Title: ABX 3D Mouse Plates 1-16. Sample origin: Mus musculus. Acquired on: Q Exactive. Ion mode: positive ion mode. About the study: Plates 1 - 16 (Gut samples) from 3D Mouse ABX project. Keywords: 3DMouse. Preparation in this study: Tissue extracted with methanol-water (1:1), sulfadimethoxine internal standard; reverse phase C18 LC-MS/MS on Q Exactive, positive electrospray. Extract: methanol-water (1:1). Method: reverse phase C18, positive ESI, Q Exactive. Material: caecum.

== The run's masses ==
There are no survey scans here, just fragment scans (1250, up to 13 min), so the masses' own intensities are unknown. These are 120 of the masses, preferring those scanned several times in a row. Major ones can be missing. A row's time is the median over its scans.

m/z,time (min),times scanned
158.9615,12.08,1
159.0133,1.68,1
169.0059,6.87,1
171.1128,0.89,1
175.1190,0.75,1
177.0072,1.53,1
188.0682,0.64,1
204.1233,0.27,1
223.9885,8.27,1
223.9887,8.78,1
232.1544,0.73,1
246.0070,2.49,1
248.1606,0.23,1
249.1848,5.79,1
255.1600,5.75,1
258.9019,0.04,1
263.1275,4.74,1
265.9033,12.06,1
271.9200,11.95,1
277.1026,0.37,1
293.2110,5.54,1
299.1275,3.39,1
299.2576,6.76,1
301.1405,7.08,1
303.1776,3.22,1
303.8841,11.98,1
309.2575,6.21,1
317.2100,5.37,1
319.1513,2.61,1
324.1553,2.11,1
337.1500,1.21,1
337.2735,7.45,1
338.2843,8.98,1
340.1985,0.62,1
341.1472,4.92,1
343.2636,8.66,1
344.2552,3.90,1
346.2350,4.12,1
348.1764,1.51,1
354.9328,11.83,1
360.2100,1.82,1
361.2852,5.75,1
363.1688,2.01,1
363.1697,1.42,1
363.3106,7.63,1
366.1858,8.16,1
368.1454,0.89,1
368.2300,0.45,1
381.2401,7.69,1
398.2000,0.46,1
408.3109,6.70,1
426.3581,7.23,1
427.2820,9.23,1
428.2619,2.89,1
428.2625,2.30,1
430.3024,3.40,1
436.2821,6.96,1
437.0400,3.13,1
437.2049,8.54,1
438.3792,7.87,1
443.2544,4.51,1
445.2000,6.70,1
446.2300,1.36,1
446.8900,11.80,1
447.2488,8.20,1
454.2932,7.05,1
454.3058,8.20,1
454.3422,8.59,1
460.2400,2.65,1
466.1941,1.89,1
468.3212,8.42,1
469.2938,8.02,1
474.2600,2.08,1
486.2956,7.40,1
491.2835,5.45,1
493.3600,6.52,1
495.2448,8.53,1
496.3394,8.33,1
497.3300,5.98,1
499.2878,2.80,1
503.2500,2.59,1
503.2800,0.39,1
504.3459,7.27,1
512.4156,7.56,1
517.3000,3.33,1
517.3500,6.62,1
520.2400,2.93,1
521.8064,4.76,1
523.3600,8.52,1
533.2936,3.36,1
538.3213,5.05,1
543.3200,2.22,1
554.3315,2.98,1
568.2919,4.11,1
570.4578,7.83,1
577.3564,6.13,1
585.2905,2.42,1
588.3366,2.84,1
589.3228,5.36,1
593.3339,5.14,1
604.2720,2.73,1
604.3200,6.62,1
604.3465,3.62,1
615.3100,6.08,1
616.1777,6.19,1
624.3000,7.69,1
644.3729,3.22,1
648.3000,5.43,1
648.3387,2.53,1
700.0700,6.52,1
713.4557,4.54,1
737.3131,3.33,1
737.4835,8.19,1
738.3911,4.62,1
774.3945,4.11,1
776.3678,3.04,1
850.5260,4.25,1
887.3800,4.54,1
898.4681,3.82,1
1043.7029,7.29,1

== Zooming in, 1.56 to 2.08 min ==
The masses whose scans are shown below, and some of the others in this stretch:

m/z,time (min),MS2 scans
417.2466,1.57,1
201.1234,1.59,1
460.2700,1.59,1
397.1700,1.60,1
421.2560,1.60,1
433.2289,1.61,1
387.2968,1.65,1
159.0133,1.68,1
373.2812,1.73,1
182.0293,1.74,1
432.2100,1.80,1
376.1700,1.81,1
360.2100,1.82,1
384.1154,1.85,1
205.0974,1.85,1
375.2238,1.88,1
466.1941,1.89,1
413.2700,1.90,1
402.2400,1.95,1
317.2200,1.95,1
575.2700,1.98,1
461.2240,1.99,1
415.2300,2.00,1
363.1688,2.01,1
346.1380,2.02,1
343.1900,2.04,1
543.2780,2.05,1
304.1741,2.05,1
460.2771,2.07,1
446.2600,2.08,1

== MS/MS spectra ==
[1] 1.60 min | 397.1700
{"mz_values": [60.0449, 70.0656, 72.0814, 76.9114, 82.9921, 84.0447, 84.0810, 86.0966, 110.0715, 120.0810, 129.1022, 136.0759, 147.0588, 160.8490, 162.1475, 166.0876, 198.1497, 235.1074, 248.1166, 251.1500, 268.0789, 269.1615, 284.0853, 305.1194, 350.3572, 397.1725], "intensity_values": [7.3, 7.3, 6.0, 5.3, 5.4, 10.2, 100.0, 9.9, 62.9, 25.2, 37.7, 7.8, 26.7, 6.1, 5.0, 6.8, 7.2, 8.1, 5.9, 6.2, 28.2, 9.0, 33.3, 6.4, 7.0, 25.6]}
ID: C15H26N4NaO7+; most likely C15H26N4O7 as [M+Na]+. No structure assigned. Another ion of the same compound would help confirm this. (p = 0.92).
Peak assignments: 60.0449 C2H6NO+; 70.0656 C4H8N+; 72.0814 C4H10N+; 84.0447 C4H6NO+; 84.0810 C5H10N+; 86.0966 C5H12N+; 110.0715 C5H8N3+; 120.0810 C8H10N+; 136.0759 C8H10NO+; 198.1497 C11H20NO2+; 235.1074 C12H15N2O3+; 268.0789 C10H15NNaO6+; 269.1615 C12H21N4O3+; 284.0853 C9H15N3NaO6+; 397.1725 precursor

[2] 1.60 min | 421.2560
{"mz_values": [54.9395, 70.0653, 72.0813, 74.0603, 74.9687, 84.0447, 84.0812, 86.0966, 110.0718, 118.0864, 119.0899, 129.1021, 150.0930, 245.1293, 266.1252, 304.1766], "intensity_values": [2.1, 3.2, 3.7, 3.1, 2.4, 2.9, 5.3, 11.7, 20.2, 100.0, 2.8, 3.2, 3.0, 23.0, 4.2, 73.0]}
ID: Fragments with one fitting formula: 118.0864 C5H12NO2+, 110.0718 C5H8N3+, 86.0966 C5H12N+, 84.0812 C5H10N+. Candidate ion formulas, none certain: C20H33N6O4+ 0.21. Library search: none.

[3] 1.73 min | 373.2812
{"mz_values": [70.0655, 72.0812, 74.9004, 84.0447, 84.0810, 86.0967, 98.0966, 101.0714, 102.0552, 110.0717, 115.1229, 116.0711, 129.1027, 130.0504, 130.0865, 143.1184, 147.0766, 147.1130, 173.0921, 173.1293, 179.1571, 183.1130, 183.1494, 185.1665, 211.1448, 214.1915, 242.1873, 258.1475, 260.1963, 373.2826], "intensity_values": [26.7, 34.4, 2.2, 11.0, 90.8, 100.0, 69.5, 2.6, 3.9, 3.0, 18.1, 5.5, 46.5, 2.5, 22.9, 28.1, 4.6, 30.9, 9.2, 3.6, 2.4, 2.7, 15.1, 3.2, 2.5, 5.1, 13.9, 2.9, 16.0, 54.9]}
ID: C18H37N4O4+; most likely C18H36N4O4 as [M+H]+. No structure assigned. (p = 0.97).
Peak assignments: 70.0655 C4H8N+; 72.0812 C4H10N+; 84.0447 C4H6NO+; 84.0810 C5H10N+; 86.0967 C5H12N+; 98.0966 C6H12N+; 115.1229 C6H15N2+; 116.0711 C5H10NO2+; 130.0865 C6H12NO2+; 143.1184 C7H15N2O+; 147.0766 C5H11N2O3+; 147.1130 C6H15N2O2+; 173.0921 C7H13N2O3+; 183.1494 C10H19N2O+; 214.1915 C11H24N3O+; 242.1873 C12H24N3O2+; 260.1963 C12H26N3O3+; 373.2826 precursor

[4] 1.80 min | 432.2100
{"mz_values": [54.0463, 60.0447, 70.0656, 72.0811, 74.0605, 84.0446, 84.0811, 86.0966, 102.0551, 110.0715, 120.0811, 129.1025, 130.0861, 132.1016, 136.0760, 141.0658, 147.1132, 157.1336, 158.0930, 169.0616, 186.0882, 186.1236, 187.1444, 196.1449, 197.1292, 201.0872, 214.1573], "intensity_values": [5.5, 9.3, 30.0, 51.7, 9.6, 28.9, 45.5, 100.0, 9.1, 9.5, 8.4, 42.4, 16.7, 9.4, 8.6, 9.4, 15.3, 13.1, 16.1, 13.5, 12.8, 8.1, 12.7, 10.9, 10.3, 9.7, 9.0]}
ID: Fragments with one fitting formula: 158.0930 C6H12N3O2+, 157.1336 C8H17N2O+, 147.1132 C6H15N2O2+, 141.0658 C6H9N2O2+, 136.0760 C8H10NO+, 132.1016 C6H14NO2+, 130.0861 C6H12NO2+, 120.0811 C8H10N+, 110.0715 C5H8N3+, 102.0551 C4H8NO2+, 86.0966 C5H12N+, 84.0811 C5H10N+, 84.0446 C4H6NO+, 74.0605 C3H8NO+, 72.0811 C4H10N+, 70.0656 C4H8N+, 60.0447 C2H6NO+. Formula: undetermined. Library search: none.

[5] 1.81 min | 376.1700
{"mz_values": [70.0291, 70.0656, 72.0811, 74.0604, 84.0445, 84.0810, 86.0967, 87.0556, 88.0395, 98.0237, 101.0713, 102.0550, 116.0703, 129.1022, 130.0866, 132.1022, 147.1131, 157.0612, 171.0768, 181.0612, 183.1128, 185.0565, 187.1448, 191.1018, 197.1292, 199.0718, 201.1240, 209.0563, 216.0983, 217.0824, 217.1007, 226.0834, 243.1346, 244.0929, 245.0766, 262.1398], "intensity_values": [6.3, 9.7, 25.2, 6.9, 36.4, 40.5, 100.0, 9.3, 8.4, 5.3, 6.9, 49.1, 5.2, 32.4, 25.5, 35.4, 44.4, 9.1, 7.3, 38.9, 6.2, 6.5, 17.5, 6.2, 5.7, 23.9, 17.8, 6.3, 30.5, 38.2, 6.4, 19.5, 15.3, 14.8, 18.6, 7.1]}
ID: Fragments with one fitting formula: 171.0768 C7H11N2O3+, 157.0612 C6H9N2O3+, 147.1131 C6H15N2O2+, 132.1022 C6H14NO2+, 130.0866 C6H12NO2+, 116.0703 C5H10NO2+, 102.0550 C4H8NO2+, 101.0713 C4H9N2O+, 98.0237 C4H4NO2+, 88.0395 C3H6NO2+, 87.0556 C3H7N2O+, 86.0967 C5H12N+, 84.0810 C5H10N+, 84.0445 C4H6NO+, 74.0604 C3H8NO+, 72.0811 C4H10N+, 70.0656 C4H8N+, 70.0291 C3H4NO+. Formula: undetermined. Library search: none.

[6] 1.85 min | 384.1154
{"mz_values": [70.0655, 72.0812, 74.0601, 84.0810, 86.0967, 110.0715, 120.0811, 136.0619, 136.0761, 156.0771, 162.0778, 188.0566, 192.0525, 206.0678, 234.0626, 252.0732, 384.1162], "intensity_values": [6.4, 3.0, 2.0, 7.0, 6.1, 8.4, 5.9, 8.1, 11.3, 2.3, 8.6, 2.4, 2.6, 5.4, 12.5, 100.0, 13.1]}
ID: Level 3: C14H17N5O8 | [M+H]+ | S-N6-succinyladenosine or isomer | C1(CO)OC(n2cnc3c(NC(CC(=O)O)C(=O)O)ncnc32)C(O)C1O. Class: Nucleosides, nucleotides, and analogues / Purine nucleosides.
Peak assignments: 136.0619 C5H6N5+; 162.0778 C7H8N5+; 188.0566 C8H6N5O+; 192.0525 C7H6N5O2+; 206.0678 C8H8N5O2+; 234.0626 C9H8N5O3+; 252.0732 C9H10N5O4+; 384.1162 precursor

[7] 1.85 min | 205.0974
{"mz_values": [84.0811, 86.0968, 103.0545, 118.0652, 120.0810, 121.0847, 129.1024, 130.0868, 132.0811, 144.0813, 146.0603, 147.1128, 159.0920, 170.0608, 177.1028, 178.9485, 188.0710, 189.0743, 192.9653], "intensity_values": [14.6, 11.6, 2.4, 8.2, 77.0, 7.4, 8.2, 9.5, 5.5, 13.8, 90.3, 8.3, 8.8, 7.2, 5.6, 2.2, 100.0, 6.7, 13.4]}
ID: Tentative: Tryptophan (C11H12N2O2, [M+H]+), NC(Cc1c[nH]c2ccccc12)C(=O)O, or a close isomer. The spectrum does not separate it from O=C(O)CNCc1c[nH]c2ccccc12.
Peak assignments: 118.0652 C8H8N+ (loss of C3H5NO2); 132.0811 C9H10N+ (loss of C2H3NO2); 144.0813 C10H10N+ (loss of CH3NO2); 146.0603 C9H8NO+ (loss of C2H5NO); 159.0920 C10H11N2+ (loss of CH2O2); 170.0608 C11H8NO+ (loss of H2O + NH3); 188.0710 C11H10NO2+ (loss of NH3)

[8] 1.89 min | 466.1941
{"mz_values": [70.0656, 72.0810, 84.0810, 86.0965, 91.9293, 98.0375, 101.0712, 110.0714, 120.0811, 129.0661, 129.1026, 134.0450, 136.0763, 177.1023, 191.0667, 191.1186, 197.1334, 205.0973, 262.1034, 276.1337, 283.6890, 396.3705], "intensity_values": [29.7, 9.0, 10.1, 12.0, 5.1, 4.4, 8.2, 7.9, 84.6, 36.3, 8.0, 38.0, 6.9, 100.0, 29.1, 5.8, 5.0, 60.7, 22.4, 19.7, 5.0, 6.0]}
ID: Tentatively CC(NC(=O)C(Cc1ccccc1)NC(=O)CN)C(=O)NCC(=O)NC(CC(=O)O)C(=O)O or a related isomer (C20H27N5O8, [M+H]+). (p = 0.61). Likely class: Polypeptides.
Peak assignments: 70.0656 C4H8N+; 72.0810 C4H10N+; 84.0810 C5H10N+; 86.0965 C5H12N+; 101.0712 C4H9N2O+; 110.0714 C5H8N3+; 120.0811 C8H10N+; 129.0661 C5H9N2O2+; 134.0450 C4H8NO4+; 136.0763 C8H10NO+; 177.1023 C10H13N2O+; 191.0667 C6H11N2O5+; 191.1186 C11H15N2O+; 197.1334 C15H17+; 205.0973 C11H13N2O2+; 262.1034 C9H16N3O6+; 276.1337 C14H18N3O3+

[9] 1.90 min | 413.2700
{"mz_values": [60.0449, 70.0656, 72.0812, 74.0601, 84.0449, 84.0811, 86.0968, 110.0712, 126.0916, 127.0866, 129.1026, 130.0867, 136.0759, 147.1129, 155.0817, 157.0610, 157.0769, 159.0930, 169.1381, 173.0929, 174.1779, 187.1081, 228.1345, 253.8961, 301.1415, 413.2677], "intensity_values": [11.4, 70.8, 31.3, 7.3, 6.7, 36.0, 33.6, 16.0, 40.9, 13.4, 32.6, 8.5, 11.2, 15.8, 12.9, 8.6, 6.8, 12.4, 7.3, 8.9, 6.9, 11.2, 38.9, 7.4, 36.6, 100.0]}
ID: Fragments with one fitting formula: 173.0929 C7H13N2O3+, 157.0610 C6H9N2O3+, 155.0817 C7H11N2O2+, 147.1129 C6H15N2O2+, 136.0759 C8H10NO+, 130.0867 C6H12NO2+, 127.0866 C6H11N2O+, 126.0916 C7H12NO+, 110.0712 C5H8N3+, 86.0968 C5H12N+, 84.0811 C5H10N+, 84.0449 C4H6NO+, 74.0601 C3H8NO+, 72.0812 C4H10N+, 70.0656 C4H8N+, 60.0449 C2H6NO+. Formula: undetermined. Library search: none.

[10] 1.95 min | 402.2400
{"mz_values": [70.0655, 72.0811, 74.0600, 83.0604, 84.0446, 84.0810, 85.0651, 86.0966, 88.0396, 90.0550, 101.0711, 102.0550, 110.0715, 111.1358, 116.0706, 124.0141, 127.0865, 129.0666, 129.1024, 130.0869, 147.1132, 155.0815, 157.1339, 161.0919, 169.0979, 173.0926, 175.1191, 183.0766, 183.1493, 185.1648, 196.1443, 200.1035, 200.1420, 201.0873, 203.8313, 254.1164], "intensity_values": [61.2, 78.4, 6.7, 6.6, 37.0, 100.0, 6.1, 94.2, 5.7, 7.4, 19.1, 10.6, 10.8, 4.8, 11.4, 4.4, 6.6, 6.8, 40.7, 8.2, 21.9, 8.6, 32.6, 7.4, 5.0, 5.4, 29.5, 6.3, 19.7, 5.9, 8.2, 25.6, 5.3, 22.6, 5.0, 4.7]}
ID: Fragments with one fitting formula: 173.0926 C7H13N2O3+, 161.0919 C6H13N2O3+, 157.1339 C8H17N2O+, 155.0815 C7H11N2O2+, 147.1132 C6H15N2O2+, 130.0869 C6H12NO2+, 129.0666 C5H9N2O2+, 127.0865 C6H11N2O+, 116.0706 C5H10NO2+, 110.0715 C5H8N3+, 102.0550 C4H8NO2+, 101.0711 C4H9N2O+, 90.0550 C3H8NO2+, 88.0396 C3H6NO2+, 86.0966 C5H12N+, 85.0651 C5H9O+, 84.0810 C5H10N+, 84.0446 C4H6NO+, 83.0604 C4H7N2+, 74.0600 C3H8NO+, 72.0811 C4H10N+, 70.0655 C4H8N+. Formula: undetermined. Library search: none.

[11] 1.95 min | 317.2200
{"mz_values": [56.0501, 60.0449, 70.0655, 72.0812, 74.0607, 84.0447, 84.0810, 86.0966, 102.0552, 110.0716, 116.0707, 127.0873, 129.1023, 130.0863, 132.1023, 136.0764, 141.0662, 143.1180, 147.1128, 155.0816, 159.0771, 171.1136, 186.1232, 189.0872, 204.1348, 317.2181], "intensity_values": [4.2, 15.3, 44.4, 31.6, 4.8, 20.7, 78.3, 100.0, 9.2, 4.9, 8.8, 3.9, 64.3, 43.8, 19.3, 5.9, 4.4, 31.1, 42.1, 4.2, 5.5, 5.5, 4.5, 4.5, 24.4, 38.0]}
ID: C14H29N4O4+; most likely C14H28N4O4 as [M+H]+. No structure assigned. (p = 0.98). Likely class: Polypeptides.
Peak assignments: 56.0501 C3H6N+; 60.0449 C2H6NO+; 70.0655 C4H8N+; 72.0812 C4H10N+; 74.0607 C3H8NO+; 84.0447 C4H6NO+; 84.0810 C5H10N+; 86.0966 C5H12N+; 102.0552 C4H8NO2+; 110.0716 C5H8N3+; 116.0707 C5H10NO2+; 130.0863 C6H12NO2+; 132.1023 C6H14NO2+; 136.0764 C8H10NO+; 141.0662 C6H9N2O2+; 143.1180 C7H15N2O+; 147.1128 C6H15N2O2+; 155.0816 C7H11N2O2+; 159.0771 C6H11N2O3+; 171.1136 C8H15N2O2+; 186.1232 C8H16N3O2+; 189.0872 C7H13N2O4+; 204.1348 C8H18N3O3+; 317.2181 precursor

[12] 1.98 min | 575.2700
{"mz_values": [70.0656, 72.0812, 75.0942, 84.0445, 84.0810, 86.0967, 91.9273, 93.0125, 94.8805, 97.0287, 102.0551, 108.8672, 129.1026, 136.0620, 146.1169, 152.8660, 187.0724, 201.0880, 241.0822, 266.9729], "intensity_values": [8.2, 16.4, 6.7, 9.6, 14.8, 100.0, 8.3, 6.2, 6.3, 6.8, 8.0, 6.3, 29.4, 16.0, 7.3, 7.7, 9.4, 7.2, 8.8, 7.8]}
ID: Fragments with one fitting formula: 136.0620 C5H6N5+, 102.0551 C4H8NO2+, 97.0287 C5H5O2+, 86.0967 C5H12N+, 84.0810 C5H10N+, 84.0445 C4H6NO+, 72.0812 C4H10N+, 70.0656 C4H8N+. Formula: undetermined. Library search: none.

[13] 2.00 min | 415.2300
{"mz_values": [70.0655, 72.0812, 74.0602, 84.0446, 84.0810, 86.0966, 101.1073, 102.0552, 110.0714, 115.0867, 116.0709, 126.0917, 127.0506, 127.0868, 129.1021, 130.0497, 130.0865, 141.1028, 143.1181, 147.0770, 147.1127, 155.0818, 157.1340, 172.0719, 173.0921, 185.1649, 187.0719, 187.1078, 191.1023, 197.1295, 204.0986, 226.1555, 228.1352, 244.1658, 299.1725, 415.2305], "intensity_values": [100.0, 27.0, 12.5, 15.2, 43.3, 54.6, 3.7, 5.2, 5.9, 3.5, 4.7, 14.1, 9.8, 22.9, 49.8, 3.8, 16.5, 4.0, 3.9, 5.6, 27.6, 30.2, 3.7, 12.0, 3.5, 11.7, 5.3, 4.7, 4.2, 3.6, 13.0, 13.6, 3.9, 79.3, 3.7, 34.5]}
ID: C17H31N6O6+; most likely C17H30N6O6 as [M+H]+. No structure assigned. (p = 0.93). Likely class: Polypeptides.
Ranked candidates for C17H30N6O6 [M+H]+: NCCCCC(NC(=O)C1CCCN1C(=O)C(CC(N)=O)NC(=O)CN)C(=O)O (in silico) (11%); not listed (89%)
Peak assignments: 70.0655 C4H8N+; 72.0812 C4H10N+; 74.0602 C3H8NO+; 84.0446 C4H6NO+; 84.0810 C5H10N+; 86.0966 C5H12N+; 102.0552 C4H8NO2+; 110.0714 C5H8N3+; 116.0709 C5H10NO2+; 126.0917 C7H12NO+; 127.0506 C5H7N2O2+; 127.0868 C6H11N2O+; 130.0865 C6H12NO2+; 141.1028 C7H13N2O+; 147.0770 C5H11N2O3+; 147.1127 C6H15N2O2+; 155.0818 C7H11N2O2+; 172.0719 C6H10N3O3+; 185.1649 C10H21N2O+; 187.1078 C8H15N2O3+; 191.1023 C7H15N2O4+; 204.0986 C7H14N3O4+; 226.1555 C11H20N3O2+; 244.1658 C11H22N3O3+; 415.2305 precursor

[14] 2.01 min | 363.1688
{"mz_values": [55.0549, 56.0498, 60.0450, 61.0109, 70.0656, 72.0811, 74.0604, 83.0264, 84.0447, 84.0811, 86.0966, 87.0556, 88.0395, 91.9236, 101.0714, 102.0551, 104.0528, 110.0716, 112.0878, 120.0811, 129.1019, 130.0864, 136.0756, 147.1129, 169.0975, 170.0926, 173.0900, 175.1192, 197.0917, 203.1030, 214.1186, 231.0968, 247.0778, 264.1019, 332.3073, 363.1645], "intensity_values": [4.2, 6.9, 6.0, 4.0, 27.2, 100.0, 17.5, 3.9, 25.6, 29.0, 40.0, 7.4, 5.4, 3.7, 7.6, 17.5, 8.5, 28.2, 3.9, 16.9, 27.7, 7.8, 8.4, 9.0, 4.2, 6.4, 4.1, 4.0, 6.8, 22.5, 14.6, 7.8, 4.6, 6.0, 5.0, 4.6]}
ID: C14H27N4O5S+; most likely C14H26N4O5S as [M+H]+. No structure assigned. (p = 0.88).
Peak assignments: 55.0549 C4H7+; 56.0498 C3H6N+; 60.0450 C2H6NO+; 61.0109 C2H5S+; 70.0656 C4H8N+; 72.0811 C4H10N+; 74.0604 C3H8NO+; 84.0447 C4H6NO+; 84.0811 C5H10N+; 86.0966 C5H12N+; 87.0556 C3H7N2O+; 88.0395 C3H6NO2+; 101.0714 C4H9N2O+; 102.0551 C4H8NO2+; 104.0528 C4H10NS+; 110.0716 C5H8N3+; 120.0811 C8H10N+; 130.0864 C6H12NO2+; 136.0756 C8H10NO+; 147.1129 C6H15N2O2+; 169.0975 C8H13N2O2+; 170.0926 C7H12N3O2+; 175.1192 C6H15N4O2+; 197.0917 C9H13N2O3+; 203.1030 C8H15N2O4+; 214.1186 C9H16N3O3+; 264.1019 C9H18N3O4S+ (loss of C5H9NO)

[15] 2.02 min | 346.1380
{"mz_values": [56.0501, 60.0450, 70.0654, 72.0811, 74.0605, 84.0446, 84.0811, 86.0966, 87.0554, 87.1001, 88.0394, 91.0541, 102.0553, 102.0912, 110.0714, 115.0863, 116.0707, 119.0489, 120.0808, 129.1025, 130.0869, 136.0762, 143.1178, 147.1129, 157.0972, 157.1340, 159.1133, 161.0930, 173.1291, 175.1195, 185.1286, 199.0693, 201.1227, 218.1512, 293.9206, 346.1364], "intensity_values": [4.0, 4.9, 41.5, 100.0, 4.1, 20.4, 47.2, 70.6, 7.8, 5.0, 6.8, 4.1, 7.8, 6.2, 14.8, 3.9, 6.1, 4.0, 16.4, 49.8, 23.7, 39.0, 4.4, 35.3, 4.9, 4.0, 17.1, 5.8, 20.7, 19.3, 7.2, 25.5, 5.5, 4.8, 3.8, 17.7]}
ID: C15H21N3NaO5+; most likely C15H21N3O5 as [M+Na]+. No structure assigned. (p = 0.88).
Ranked candidates for C15H21N3O5 [M+Na]+: Ser-Ala-Phe, CC(NC(=O)C(N)CO)C(=O)NC(Cc1ccccc1)C(=O)O (13%); Ala-Ser-Phe, CC(N)C(=O)NC(CO)C(=O)NC(Cc1ccccc1)C(=O)O (5%); not listed (82%)
Peak assignments: 60.0450 C2H6NO+; 70.0654 C4H8N+; 72.0811 C4H10N+; 74.0605 C3H8NO+; 84.0446 C4H6NO+; 84.0811 C5H10N+; 86.0966 C5H12N+; 87.0554 C3H7N2O+; 88.0394 C3H6NO2+; 91.0541 C7H7+; 102.0553 C4H8NO2+; 102.0912 C5H12NO+; 110.0714 C5H8N3+; 116.0707 C5H10NO2+; 119.0489 C8H7O+; 120.0808 C8H10N+; 130.0869 C6H12NO2+; 136.0762 C8H10NO+; 143.1178 C7H15N2O+; 147.1129 C6H15N2O2+; 157.0972 C7H13N2O2+; 157.1340 C8H17N2O+; 159.1133 C7H15N2O2+; 173.1291 C8H17N2O2+; 185.1286 C9H17N2O2+; 199.0693 C6H12N2NaO4+; 346.1364 precursor

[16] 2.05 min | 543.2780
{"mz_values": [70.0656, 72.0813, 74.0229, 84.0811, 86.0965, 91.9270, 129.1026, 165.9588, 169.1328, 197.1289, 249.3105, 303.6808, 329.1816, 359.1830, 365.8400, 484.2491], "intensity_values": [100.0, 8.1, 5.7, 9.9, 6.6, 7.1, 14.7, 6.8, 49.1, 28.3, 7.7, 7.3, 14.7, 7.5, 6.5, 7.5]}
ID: C23H39N6O9+; most likely C23H38N6O9 as [M+H]+. No structure assigned. (p = 0.94). Likely class: Polypeptides.
Ranked candidates for C23H38N6O9 [M+H]+: CC(C)C(N)C(=O)NC(CC(=O)O)C(=O)N1CCCC1C(=O)NC(C(=O)NC(CC(N)=O)C(=O)O)C(C)C (in silico) (20%); not listed (80%)
Peak assignments: 70.0656 C4H8N+; 72.0813 C4H10N+; 74.0229 C2H4NO2+; 84.0811 C5H10N+; 86.0965 C5H12N+; 197.1289 C10H17N2O2+; 359.1830 C16H27N2O7+

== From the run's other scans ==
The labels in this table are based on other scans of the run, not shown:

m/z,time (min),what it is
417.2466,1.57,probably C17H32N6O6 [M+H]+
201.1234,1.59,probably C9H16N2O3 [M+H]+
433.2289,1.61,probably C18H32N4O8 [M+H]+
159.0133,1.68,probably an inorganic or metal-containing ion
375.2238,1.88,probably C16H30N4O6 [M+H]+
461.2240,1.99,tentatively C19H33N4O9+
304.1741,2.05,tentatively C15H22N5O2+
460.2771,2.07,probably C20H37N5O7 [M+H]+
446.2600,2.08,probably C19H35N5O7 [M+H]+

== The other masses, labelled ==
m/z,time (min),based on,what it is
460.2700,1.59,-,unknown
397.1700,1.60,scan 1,probably C15H26N4O7 [M+Na]+
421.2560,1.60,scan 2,unknown
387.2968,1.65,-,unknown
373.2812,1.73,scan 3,probably C18H36N4O4 [M+H]+
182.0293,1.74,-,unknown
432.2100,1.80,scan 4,unknown
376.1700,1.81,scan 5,unknown
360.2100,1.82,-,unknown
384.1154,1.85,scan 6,"tentatively S-N6-succinyladenosine or an isomer, C14H17N5O8 [M+H]+"
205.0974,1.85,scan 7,"tentatively Tryptophan or an isomer, C11H12N2O2 [M+H]+"
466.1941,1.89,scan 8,"tentatively CC(NC(=O)C(Cc1ccccc1)NC(=O)CN)C(=O)NCC(=O)NC(CC(=O)O)C(=O)O or an isomer, C20H27N5O8 [M+H]+"
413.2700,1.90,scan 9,unknown
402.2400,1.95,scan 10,unknown
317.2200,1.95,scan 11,probably C14H28N4O4 [M+H]+
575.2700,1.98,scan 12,unknown
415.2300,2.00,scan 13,probably C17H30N6O6 [M+H]+
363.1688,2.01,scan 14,probably C14H26N4O5S [M+H]+
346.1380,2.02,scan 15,probably C15H21N3O5 [M+Na]+
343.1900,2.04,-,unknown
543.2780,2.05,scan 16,probably C23H38N6O9 [M+H]+